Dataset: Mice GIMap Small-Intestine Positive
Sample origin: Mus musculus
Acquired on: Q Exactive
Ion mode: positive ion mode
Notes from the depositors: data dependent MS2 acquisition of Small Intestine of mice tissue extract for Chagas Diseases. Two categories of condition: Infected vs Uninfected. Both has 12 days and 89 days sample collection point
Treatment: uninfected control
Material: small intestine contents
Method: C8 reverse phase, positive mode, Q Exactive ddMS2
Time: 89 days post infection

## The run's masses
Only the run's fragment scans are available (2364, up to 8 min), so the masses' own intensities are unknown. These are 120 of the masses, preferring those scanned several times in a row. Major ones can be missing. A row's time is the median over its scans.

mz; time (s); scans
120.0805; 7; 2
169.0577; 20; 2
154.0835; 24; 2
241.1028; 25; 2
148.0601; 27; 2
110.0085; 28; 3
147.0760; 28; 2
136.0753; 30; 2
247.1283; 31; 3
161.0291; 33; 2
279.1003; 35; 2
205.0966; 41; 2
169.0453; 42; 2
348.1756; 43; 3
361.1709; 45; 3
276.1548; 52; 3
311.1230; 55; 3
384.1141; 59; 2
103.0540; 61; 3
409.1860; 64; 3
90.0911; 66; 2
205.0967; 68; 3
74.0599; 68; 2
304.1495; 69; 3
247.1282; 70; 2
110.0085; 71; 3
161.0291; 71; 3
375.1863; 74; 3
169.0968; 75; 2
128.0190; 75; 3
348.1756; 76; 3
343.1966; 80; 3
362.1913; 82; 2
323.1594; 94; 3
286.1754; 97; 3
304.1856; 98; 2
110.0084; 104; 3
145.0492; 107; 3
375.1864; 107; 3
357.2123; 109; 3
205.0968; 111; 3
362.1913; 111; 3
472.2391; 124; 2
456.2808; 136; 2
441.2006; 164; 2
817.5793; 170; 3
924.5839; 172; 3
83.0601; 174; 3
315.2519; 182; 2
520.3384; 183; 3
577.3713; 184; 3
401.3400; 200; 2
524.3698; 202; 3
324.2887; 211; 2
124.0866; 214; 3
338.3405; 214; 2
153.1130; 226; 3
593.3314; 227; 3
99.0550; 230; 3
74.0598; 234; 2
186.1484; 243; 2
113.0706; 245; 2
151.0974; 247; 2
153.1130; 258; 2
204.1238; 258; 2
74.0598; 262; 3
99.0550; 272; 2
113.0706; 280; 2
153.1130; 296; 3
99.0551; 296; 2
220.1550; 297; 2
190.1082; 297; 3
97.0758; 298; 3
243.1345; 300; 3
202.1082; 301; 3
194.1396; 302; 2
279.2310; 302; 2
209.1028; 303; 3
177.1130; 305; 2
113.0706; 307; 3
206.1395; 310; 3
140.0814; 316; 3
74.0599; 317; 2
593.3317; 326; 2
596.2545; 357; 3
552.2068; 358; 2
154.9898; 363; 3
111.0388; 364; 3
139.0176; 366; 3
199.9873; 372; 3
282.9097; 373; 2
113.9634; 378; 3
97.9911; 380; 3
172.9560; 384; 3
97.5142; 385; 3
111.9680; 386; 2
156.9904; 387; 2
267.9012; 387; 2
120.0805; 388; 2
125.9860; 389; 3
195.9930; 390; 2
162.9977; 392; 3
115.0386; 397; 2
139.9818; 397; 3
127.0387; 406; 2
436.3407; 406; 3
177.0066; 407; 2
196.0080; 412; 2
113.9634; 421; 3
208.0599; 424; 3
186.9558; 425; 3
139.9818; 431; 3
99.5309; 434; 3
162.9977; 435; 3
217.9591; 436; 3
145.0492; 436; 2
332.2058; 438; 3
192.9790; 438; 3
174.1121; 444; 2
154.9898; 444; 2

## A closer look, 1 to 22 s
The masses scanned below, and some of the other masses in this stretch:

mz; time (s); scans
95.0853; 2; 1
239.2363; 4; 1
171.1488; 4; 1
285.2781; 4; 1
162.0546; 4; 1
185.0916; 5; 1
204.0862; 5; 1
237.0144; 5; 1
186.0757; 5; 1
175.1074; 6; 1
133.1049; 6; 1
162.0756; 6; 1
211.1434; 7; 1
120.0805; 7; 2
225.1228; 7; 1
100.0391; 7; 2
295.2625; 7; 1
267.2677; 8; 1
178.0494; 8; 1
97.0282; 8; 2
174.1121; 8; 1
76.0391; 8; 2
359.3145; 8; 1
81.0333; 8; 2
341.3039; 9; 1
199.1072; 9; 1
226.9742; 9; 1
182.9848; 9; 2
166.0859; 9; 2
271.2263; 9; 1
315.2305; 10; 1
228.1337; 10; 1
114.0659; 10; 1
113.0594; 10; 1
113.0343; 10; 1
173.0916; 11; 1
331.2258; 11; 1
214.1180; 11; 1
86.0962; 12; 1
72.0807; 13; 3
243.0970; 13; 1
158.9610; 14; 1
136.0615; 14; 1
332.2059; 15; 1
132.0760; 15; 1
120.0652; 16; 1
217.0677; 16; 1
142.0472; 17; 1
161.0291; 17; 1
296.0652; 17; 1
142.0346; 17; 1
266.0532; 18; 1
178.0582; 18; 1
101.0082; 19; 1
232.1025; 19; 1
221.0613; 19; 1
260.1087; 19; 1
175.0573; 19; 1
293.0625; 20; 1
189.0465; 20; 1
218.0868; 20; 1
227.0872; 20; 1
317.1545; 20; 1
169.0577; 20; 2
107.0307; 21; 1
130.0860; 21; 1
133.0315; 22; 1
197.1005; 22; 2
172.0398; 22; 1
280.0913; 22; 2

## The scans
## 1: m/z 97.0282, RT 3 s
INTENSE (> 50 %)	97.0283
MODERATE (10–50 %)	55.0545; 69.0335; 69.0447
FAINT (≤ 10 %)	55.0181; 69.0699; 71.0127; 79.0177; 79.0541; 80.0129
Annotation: Ion C5H5O2+, likely [M+H]+ of C5H4O2; structure open.

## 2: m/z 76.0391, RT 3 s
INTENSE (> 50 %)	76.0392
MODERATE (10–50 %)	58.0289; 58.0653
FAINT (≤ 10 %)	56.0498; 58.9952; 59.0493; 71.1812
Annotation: Ion C2H6NO2+, likely [M+H]+ of C2H5NO2; structure open.

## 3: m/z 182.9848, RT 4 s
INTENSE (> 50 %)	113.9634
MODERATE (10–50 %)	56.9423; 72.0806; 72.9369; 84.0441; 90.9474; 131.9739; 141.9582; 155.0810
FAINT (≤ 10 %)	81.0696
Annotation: Likely inorganic or metal-containing ion. Estimated probability 0.80.

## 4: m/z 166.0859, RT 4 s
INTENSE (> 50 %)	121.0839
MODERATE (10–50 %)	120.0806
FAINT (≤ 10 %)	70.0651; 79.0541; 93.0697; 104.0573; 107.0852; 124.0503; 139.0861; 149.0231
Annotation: Ion C9H12NO2+, likely [M+H]+ of C9H11NO2; structure open. Some main peaks are unassigned, so the spectrum may be mixed.

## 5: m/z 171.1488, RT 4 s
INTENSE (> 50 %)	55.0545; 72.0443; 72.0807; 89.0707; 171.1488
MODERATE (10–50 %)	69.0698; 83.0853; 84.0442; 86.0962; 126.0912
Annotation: Ion C9H19N2O+, likely [M+H]+ of C9H18N2O; structure open. Estimated probability 0.86.
Fragment ions:
  171.1488: C9H19N2O+ (precursor)
  126.0912: C7H12NO+ (loss of C2H7N)
  89.0707: C3H9N2O+ (loss of C6H10)
  86.0962: C5H12N+ (loss of C4H7NO)
  84.0442: C4H6NO+ (loss of C5H13N)
  83.0853: C6H11+ (loss of C3H8N2O)
  72.0807: C4H10N+ (loss of C5H9NO)
  72.0443: C3H6NO+ (loss of C6H13N)
  69.0698: C5H9+
  55.0545: C4H7+
Chance of each structure for C9H18N2O [M+H]+:
  3-Cyclohexyl-1,1-dimethylurea, CN(C)C(=O)NC1CCCCC1 0.14
  [(E)-hex-2-enyl] N,N-dimethylcarbamimidate, CCCC=CCOC(=N)N(C)C 0.04
  other 0.82

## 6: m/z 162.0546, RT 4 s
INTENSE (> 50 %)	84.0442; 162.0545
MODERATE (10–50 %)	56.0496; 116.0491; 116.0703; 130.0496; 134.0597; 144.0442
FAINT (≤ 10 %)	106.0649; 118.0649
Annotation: Ion C9H8NO2+, likely [M+H]+ of C9H7NO2; structure open.

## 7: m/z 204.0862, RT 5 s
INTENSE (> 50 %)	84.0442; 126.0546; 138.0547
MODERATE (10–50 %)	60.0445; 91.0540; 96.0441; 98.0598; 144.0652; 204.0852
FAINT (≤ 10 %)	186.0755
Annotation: Likely N-acetylglucosamine, CC(=O)NC1C(O)OC(CO)C(O)C1O or a close isomer (C8H15NO6, [M+H-H2O]+). Estimated probability 0.76. Class: Organooxygen compounds.
Fragment ions:
  204.0852: C8H14NO5+ (precursor)
  186.0755: C8H12NO4+ (loss of H2O)
  144.0652: C6H10NO3+ (loss of C2H4O2)
  138.0547: C7H8NO2+
  126.0546: C6H8NO2+ (loss of C2H6O3)
  98.0598: C5H8NO+
  96.0441: C5H6NO+
  91.0540: C7H7+
  84.0442: C4H6NO+
  60.0445: C2H6NO+
Chance of each structure for C8H15NO6 [M+H-H2O]+:
  N-acetylglucosamine, CC(=O)NC1C(O)OC(CO)C(O)C1O 0.26
  N-Acetyl-D-Mannosamine, CC(=O)NC(C=O)C(O)C(O)C(O)CO 0.05
  other 0.69

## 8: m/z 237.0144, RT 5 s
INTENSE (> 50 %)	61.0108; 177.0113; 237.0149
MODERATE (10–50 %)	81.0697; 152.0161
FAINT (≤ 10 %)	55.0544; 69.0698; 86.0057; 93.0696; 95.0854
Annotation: Tentatively 2-(4,5-dihydro-1,3-thiazol-2-yl)-1,3-benzothiazol-6-ol, Oc1ccc2nc(C3=NCCS3)sc2c1 (C10H8N2OS2, [M+H]+). Estimated probability 0.51. Class: Benzothiazoles.
Fragment ions:
  237.0149: C10H9N2OS2+ (precursor)
  177.0113: C8H5N2OS+ (loss of C2H4S)
  152.0161: C7H6NOS+ (loss of C3H3NS)
  86.0057: C3H4NS+
  61.0108: C2H5S+
Chance of each structure for C10H8N2OS2 [M+H]+:
  2-(4,5-dihydro-1,3-thiazol-2-yl)-1,3-benzothiazol-6-ol, Oc1ccc2nc(C3=NCCS3)sc2c1 0.51
  2-(4,5-dihydro-1,3-thiazol-2-yl)-1,2-benzothiazol-3-one, O=c1c2ccccc2sn1C1=NCCS1 0.04
  2-(4,5-dihydro-1,3-thiazol-2-yl)-1,3-benzothiazol-4-ol, Oc1cccc2sc(C3=NCCS3)nc12 0.04
  other 0.41

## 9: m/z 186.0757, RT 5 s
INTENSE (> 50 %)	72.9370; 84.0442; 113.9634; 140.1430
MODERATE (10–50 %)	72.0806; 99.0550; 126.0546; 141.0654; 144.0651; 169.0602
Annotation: Ion formula C8H12NO4+; adduct and structure open. Some main peaks are unassigned, so the spectrum may be mixed.

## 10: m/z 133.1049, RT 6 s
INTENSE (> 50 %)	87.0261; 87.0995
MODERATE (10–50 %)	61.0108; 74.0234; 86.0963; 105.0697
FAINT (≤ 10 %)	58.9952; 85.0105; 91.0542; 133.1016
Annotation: Ion formula C6H14NO2+; adduct and structure open. The selected precursor is its M+1 isotope peak.

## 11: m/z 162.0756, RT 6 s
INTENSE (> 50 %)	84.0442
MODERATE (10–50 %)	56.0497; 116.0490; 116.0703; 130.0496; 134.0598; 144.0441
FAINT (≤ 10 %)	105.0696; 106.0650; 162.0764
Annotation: Tentatively Glutamic acid gamma methyl ester, COC(=O)CCC(N)C(=O)O or a related isomer (C6H11NO4, [M+H]+). Estimated probability 0.61. Class: Carboxylic acids and derivatives.
Fragment ions:
  162.0764: C6H12NO4+ (precursor)
  130.0496: C5H8NO3+ (loss of CH4O)
  116.0703: C5H10NO2+ (loss of CH2O2)
  84.0442: C4H6NO+ (loss of C2H6O3)
  56.0497: C3H6N+
Chance of each structure for C6H11NO4 [M+H]+:
  Glutamic acid gamma methyl ester, COC(=O)CCC(N)C(=O)O 0.37
  Aminoadipate, NC(CCCC(=O)O)C(=O)O 0.04
  methyl glutamate, COC(=O)C(N)CCC(=O)O 0.03
  other 0.56

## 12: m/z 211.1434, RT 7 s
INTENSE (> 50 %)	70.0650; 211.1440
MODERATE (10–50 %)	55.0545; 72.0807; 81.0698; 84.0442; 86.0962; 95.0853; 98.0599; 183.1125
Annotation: Likely Cyclo(proline-leucine), CC(C)CC1NC(=O)C2CCCN2C1=O or a close isomer (C11H18N2O2, [M+H]+). Estimated probability 0.85. Class: Carboxylic acids and derivatives.
Fragment ions:
  211.1440: C11H19N2O2+ (precursor)
  183.1125: C9H15N2O2+ (loss of C2H4)
  98.0599: C5H8NO+
  95.0853: C7H11+
  86.0962: C5H12N+
  84.0442: C4H6NO+
  81.0698: C6H9+
  72.0807: C4H10N+
  70.0650: C4H8N+
  55.0545: C4H7+
Chance of each structure for C11H18N2O2 [M+H]+:
  Cyclo(proline-leucine), CC(C)CC1NC(=O)C2CCCN2C1=O 0.35
  other 0.65

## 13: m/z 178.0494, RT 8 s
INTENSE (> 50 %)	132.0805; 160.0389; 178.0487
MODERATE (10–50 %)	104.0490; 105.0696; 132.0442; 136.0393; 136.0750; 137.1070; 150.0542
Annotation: Ion formula C9H8NO3+; adduct and structure open. Estimated probability 0.99.
Fragment ions:
  178.0487: C9H8NO3+ (precursor)
  160.0389: C9H6NO2+ (loss of H2O)
  150.0542: C8H8NO2+ (loss of CO)
  136.0393: C7H6NO2+ (loss of C2H2O)
  132.0442: C8H6NO+ (loss of CH2O2)
  104.0490: C7H6N+ (loss of C2H2O3)

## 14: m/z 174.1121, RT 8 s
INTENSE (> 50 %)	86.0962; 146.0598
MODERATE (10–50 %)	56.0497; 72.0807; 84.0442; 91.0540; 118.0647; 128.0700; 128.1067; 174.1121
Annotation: Ion C8H16NO3+, likely [M+H]+ of C8H15NO3; structure open. Estimated probability 0.89. Class: Carboxylic acids and derivatives.
Fragment ions:
  174.1121: C8H16NO3+ (precursor)
  128.1067: C7H14NO+ (loss of CH2O2)
  128.0700: C6H10NO2+ (loss of C2H6O)
  91.0540: C7H7+
  86.0962: C5H12N+ (loss of C3H4O3)
  84.0442: C4H6NO+ (loss of C4H10O2)
  72.0807: C4H10N+
  56.0497: C3H6N+
Chance of each structure for C8H15NO3 [M+H]+:
  N-acetyl-l-leucine, CC(=O)NC(CC(C)C)C(=O)O 0.36
  N-Acetyl-allo-isoleucine, CCC(C)C(NC(C)=O)C(=O)O 0.07
  N-acetyl-d-norleucine, CCCCC(NC(C)=O)C(=O)O 0.04
  other 0.53

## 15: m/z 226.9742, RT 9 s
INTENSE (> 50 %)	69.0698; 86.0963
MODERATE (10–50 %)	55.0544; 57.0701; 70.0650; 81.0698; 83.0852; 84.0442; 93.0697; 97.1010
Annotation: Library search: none. No formula scored well.

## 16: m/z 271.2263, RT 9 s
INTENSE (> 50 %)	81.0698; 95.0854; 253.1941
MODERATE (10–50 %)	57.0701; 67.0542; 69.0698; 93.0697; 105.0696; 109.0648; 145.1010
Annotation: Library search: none. No formula scored well. Small ions: 95.0854 C7H11+, 81.0698 C6H9+, 69.0698 C5H9+, 67.0542 C5H7+, 57.0701 C4H9+.

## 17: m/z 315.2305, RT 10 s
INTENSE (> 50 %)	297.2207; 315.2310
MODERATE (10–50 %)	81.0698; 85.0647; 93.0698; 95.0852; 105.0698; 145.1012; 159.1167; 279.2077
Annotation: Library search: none. No formula scored well. Losses from the precursor: H2O to 297.2207. Small ions: 159.1167 C12H15+, 145.1012 C11H13+, 105.0698 C8H9+, 95.0852 C7H11+, 93.0698 C7H9+, 85.0647 C5H9O+, 81.0698 C6H9+.

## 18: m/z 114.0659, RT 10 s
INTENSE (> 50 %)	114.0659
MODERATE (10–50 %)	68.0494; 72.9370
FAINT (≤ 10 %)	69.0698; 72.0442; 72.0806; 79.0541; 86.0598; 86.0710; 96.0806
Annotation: Ion formula C4H8N3O+; adduct and structure open.

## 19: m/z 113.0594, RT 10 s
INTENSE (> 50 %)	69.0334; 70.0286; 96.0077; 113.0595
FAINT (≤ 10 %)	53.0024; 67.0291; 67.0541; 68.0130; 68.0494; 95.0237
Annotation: Ion C6H9O2+, likely [M+H]+ of C6H8O2; structure open.

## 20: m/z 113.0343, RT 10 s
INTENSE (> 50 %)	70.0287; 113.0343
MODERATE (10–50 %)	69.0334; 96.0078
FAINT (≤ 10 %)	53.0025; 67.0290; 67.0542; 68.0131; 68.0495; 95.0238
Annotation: Tentatively Uracil, O=c1cc[nH]c(=O)[nH]1 or a related isomer (C4H4N2O2, [M+H]+). Estimated probability 0.58. Class: Diazines.
Fragment ions:
  113.0343: C4H5N2O2+ (precursor)
  96.0078: C4H2NO2+ (loss of NH3)
  95.0238: C4H3N2O+ (loss of H2O)
  70.0287: C3H4NO+ (loss of HNCO)
Chance of each structure for C4H4N2O2 [M+H]+:
  Uracil, O=c1cc[nH]c(=O)[nH]1 0.40
  other 0.60

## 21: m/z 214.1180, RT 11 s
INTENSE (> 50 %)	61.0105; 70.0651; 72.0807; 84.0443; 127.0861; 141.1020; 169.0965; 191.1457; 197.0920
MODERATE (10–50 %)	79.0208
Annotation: Ion formula C9H16N3O3+; adduct and structure open. This scan alone may not settle the call. Estimated probability 0.94.
Fragment ions:
  197.0920: C9H13N2O3+ (loss of NH3)
  169.0965: C8H13N2O2+ (loss of CH3NO)
  141.1020: C7H13N2O+ (loss of C2H3NO2)
  127.0861: C6H11N2O+ (loss of C3H5NO2)
  84.0443: C4H6NO+
  72.0807: C4H10N+
  70.0651: C4H8N+

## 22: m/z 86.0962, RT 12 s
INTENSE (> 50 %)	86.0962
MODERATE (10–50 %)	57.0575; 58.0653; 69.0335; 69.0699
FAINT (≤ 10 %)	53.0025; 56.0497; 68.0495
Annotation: Ion C5H12N+, likely [M+H]+ of C5H11N; structure open. Estimated probability 0.80.
Fragment ions:
  86.0962: C5H12N+ (precursor)
  69.0699: C5H9+ (loss of NH3)
  58.0653: C3H8N+ (loss of C2H4)
  56.0497: C3H6N+ (loss of C2H6)
Chance of each structure for C5H11N [M+H]+:
  pentan-2-imine, CCCC(C)=N 0.05
  Piperidine, C1CCNCC1 0.05
  other 0.90

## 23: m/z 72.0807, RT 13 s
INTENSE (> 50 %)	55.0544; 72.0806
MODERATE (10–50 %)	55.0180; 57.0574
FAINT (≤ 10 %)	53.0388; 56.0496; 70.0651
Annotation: Ion formula C4H10N+; adduct and structure open. Estimated probability 1.00.
Fragment ions:
  72.0806: C4H10N+ (precursor)
  56.0496: C3H6N+ (loss of CH4)
  55.0544: C4H7+ (loss of NH3)

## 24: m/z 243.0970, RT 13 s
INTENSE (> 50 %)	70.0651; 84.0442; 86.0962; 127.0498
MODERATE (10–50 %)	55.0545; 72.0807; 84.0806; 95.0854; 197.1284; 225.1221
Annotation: Tentatively Thymidine, Cc1cn(C2CC(O)C(CO)O2)c(=O)[nH]c1=O or a related isomer (C10H14N2O5, [M+H]+). Estimated probability 0.56.
Fragment ions:
  127.0498: C5H7N2O2+
  95.0854: C7H11+
  86.0962: C5H12N+
  84.0806: C5H10N+
  84.0442: C4H6NO+
  72.0807: C4H10N+
  70.0651: C4H8N+
  55.0545: C4H7+
Chance of each structure for C10H14N2O5 [M+H]+:
  Thymidine, Cc1cn(C2CC(O)C(CO)O2)c(=O)[nH]c1=O 0.31
  CC=C1C(=O)NC(=O)N1C1CC(O)C(CO)O1 0.06
  CC(=O)C1=NC(=O)N(C2CC(O)C(CO)O2)C1 0.05
  other 0.58

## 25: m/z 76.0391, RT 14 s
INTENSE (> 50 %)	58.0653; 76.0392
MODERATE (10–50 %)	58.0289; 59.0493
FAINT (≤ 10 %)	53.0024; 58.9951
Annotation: Ion C2H6NO2+, likely [M+H]+ of C2H5NO2; structure open.

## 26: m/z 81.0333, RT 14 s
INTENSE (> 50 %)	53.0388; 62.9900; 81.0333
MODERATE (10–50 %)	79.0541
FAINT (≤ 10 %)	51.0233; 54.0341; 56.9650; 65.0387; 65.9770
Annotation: Tentative composition C5H5O+.

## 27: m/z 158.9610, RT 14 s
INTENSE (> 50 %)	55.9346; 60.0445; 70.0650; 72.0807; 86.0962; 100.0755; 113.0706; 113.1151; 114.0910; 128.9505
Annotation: Reads as iron adduct ion (FeC3H5NO3+). This scan alone may not settle the call. Estimated probability 0.95.

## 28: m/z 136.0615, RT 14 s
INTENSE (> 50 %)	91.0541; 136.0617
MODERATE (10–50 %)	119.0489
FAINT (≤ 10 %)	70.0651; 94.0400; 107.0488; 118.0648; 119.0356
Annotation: Ion formula C5H6N5+; adduct and structure open.

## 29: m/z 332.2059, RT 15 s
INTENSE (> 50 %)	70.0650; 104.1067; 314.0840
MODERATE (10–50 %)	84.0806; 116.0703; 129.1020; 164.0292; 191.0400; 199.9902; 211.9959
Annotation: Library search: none. No formula scored well. Small ions: 129.1020 C6H13N2O+, 116.0703 C5H10NO2+, 104.1067 C5H14NO+, 84.0806 C5H10N+, 70.0650 C4H8N+. Possible markers: 104.1067 (choline), 84.0806 (lysine or pipecolate immonium), 70.0650 (proline immonium).

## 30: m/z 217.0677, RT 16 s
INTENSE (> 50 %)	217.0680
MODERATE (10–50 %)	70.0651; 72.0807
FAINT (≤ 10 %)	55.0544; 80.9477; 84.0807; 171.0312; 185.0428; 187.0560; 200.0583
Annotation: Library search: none. No formula scored well. Small ions: 70.0651 C4H8N+. Possible markers: 70.0651 (proline immonium).

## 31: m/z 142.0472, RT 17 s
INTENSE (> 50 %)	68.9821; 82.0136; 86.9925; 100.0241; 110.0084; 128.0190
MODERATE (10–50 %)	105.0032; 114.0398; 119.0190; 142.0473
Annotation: Ion formula C4H9NNaO3+; adduct and structure open. Another ion of the same compound would help confirm this. Some main peaks are unassigned, so the spectrum may be mixed.

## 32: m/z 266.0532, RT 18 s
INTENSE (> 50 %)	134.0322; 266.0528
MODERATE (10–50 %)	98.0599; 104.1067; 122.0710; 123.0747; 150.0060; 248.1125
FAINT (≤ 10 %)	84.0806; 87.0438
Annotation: Tentatively Deoxycytidine, N=c1ccn(C2CC(O)C(CO)O2)c(O)n1 (C9H13N3O4, [M+K]+). Estimated probability 0.64.
Fragment ions:
  266.0528: C9H13KN3O4+ (precursor)
  150.0060: C4H5KN3O+
  122.0710: C6H8N3+
  98.0599: C5H8NO+
  87.0438: C4H7O2+
  84.0806: C5H10N+
Chance of each structure for C9H13N3O4 [M+K]+:
  Deoxycytidine, N=c1ccn(C2CC(O)C(CO)O2)c(O)n1 0.64
  other 0.36

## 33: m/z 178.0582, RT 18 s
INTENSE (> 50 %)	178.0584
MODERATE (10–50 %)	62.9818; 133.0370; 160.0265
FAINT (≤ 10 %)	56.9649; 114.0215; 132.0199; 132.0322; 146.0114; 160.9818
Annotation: Ion formula C6H9N3NaO2+; adduct and structure open.

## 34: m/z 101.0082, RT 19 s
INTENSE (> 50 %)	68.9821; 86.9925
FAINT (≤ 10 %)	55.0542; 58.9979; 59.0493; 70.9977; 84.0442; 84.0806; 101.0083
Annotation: Reads as magnesium adduct ion (MgC2H5O3+). Estimated probability 0.97.

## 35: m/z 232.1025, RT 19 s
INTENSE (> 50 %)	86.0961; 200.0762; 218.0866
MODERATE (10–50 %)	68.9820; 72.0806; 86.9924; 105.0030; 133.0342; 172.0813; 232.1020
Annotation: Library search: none. No formula scored well. Losses from the precursor: CH4O to 200.0762, C2H4O2 to 172.0813.

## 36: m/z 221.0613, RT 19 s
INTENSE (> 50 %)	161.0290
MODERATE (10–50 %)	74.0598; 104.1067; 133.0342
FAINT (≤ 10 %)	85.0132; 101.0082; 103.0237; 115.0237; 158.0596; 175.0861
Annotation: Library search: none. No formula scored well.

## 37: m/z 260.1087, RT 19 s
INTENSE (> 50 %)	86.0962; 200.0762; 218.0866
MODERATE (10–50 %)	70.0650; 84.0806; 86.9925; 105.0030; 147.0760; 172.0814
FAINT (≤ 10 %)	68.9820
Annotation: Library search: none. No formula scored well. Small ions: 86.0962 C5H12N+, 84.0806 C5H10N+, 70.0650 C4H8N+. Possible markers: 86.0962 (leucine or isoleucine immonium), 84.0806 (lysine or pipecolate immonium).

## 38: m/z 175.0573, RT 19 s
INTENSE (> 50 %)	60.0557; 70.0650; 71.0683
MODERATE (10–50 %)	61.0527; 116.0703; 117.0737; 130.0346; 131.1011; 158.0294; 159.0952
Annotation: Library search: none. No formula scored well. Small ions: 70.0650 C4H8N+. Possible markers: 70.0650 (proline immonium).

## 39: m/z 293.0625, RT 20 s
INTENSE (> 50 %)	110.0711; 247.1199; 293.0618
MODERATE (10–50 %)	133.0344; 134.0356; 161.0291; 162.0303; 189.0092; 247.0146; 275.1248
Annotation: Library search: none. No formula scored well. Small ions: 110.0711 C5H8N3+. Possible markers: 110.0711 (histidine immonium).

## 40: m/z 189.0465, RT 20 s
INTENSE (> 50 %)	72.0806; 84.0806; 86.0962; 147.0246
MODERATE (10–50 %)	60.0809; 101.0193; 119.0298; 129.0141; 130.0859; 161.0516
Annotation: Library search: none. No formula scored well. Losses from the precursor: CO to 161.0516.

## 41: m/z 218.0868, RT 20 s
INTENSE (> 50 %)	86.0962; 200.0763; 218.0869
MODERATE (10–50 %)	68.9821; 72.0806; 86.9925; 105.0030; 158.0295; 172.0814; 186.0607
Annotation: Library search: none. No formula scored well. Losses from the precursor: H2O to 200.0763, CH4O to 186.0607, CH2O2 to 172.0814.

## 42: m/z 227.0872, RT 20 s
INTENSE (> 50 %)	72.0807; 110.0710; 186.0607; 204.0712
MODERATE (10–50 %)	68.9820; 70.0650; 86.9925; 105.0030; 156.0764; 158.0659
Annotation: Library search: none. No formula scored well. Small ions: 156.0764 C6H10N3O2+.

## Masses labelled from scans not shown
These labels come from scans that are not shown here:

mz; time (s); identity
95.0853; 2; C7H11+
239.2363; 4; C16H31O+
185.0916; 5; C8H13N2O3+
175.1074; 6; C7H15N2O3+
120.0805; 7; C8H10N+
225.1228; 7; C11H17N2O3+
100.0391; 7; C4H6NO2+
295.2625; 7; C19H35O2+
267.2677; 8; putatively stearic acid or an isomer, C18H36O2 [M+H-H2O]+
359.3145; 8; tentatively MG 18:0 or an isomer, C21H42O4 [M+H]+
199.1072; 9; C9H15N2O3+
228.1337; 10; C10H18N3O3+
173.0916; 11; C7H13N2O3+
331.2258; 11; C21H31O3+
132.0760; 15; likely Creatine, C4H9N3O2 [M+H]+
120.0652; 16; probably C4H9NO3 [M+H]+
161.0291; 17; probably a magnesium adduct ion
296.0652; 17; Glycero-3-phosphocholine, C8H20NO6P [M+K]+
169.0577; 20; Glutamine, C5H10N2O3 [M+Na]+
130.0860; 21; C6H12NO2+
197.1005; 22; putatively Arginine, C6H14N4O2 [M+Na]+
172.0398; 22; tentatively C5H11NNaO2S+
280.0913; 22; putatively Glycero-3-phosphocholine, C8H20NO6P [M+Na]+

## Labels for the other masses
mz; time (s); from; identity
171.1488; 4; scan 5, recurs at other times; probably C9H18N2O [M+H]+ (perhaps background, or a peak's tail)
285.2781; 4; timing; probably [M+H]+ of the molecule that gives 267.2677 (putatively stearic acid or an isomer)
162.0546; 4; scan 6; probably C9H7NO2 [M+H]+
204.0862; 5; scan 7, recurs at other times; likely N-acetylglucosamine or an isomer, C8H15NO6 [M+H-H2O]+ (perhaps background, or a peak's tail)
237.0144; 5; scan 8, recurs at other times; tentatively 2-(4,5-dihydro-1,3-thiazol-2-yl)-1,3-benzothiazol-6-ol, C10H8N2OS2 [M+H]+ (perhaps background, or a peak's tail)
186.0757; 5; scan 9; probably C8H12NO4+ (the spectrum may be mixed)
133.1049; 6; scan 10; perhaps an isotope peak of C6H14NO2+
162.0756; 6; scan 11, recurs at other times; tentatively Glutamic acid gamma methyl ester or an isomer, C6H11NO4 [M+H]+ (perhaps background, or a peak's tail)
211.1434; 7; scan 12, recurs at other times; likely Cyclo(proline-leucine) or an isomer, C11H18N2O2 [M+H]+ (perhaps background, or a peak's tail)
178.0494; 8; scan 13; C9H8NO3+
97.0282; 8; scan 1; probably C5H4O2 [M+H]+
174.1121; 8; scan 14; probably C8H15NO3 [M+H]+
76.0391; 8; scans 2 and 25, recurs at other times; probably C2H5NO2 [M+H]+ (perhaps background, or a peak's tail)
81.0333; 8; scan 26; tentatively C5H5O+
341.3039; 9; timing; probably [M+H-H2O]+ of the molecule that gives 359.3145 (tentatively MG 18:0 or an isomer)
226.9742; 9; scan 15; no label
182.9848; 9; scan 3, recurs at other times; probably an inorganic or metal-containing ion (perhaps background, or a peak's tail)
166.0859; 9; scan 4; probably C9H11NO2 [M+H]+ (the spectrum may be mixed)
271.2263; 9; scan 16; no label
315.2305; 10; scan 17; no label
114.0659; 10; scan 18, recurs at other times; probably C4H8N3O+ (perhaps background, or a peak's tail)
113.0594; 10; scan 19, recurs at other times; probably C6H8O2 [M+H]+ (perhaps background, or a peak's tail)
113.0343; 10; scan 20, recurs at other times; tentatively Uracil or an isomer, C4H4N2O2 [M+H]+ (perhaps background, or a peak's tail)
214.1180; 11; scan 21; probably C9H16N3O3+
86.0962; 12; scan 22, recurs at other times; probably C5H11N [M+H]+ (perhaps background, or a peak's tail)
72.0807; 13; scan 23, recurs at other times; C4H10N+ (perhaps background, or a peak's tail)
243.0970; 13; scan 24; tentatively Thymidine or an isomer, C10H14N2O5 [M+H]+
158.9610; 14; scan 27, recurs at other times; probably an iron adduct ion (perhaps background, or a peak's tail)
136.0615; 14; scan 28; probably C5H6N5+
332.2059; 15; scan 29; no label
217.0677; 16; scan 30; no label
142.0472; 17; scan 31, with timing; probably [M+Na]+ of the molecule that gives 120.0652 (C4H9NO3)
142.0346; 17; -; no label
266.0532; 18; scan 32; tentatively Deoxycytidine, C9H13N3O4 [M+K]+
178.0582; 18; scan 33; probably C6H9N3NaO2+
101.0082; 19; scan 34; probably a magnesium adduct ion
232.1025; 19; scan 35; no label
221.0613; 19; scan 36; no label
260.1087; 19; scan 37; no label
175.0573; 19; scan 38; no label
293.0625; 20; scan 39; no label
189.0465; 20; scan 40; no label
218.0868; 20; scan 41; no label
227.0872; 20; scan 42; no label
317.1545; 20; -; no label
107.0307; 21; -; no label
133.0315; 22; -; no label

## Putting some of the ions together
- At 8 s, 2 masses probably come from one molecule, putatively stearic acid or an isomer (C18H36O2): 267.2677 [M+H-H2O]+ and 285.2781 [M+H]+.
- At 8 s, 2 masses probably come from one molecule, tentatively MG 18:0 or an isomer (C21H42O4): 359.3145 [M+H]+ and 341.3039 [M+H-H2O]+.
- At 16 s, 2 masses probably come from one molecule, C4H9NO3: 120.0652 [M+H]+ and 142.0472 [M+Na]+.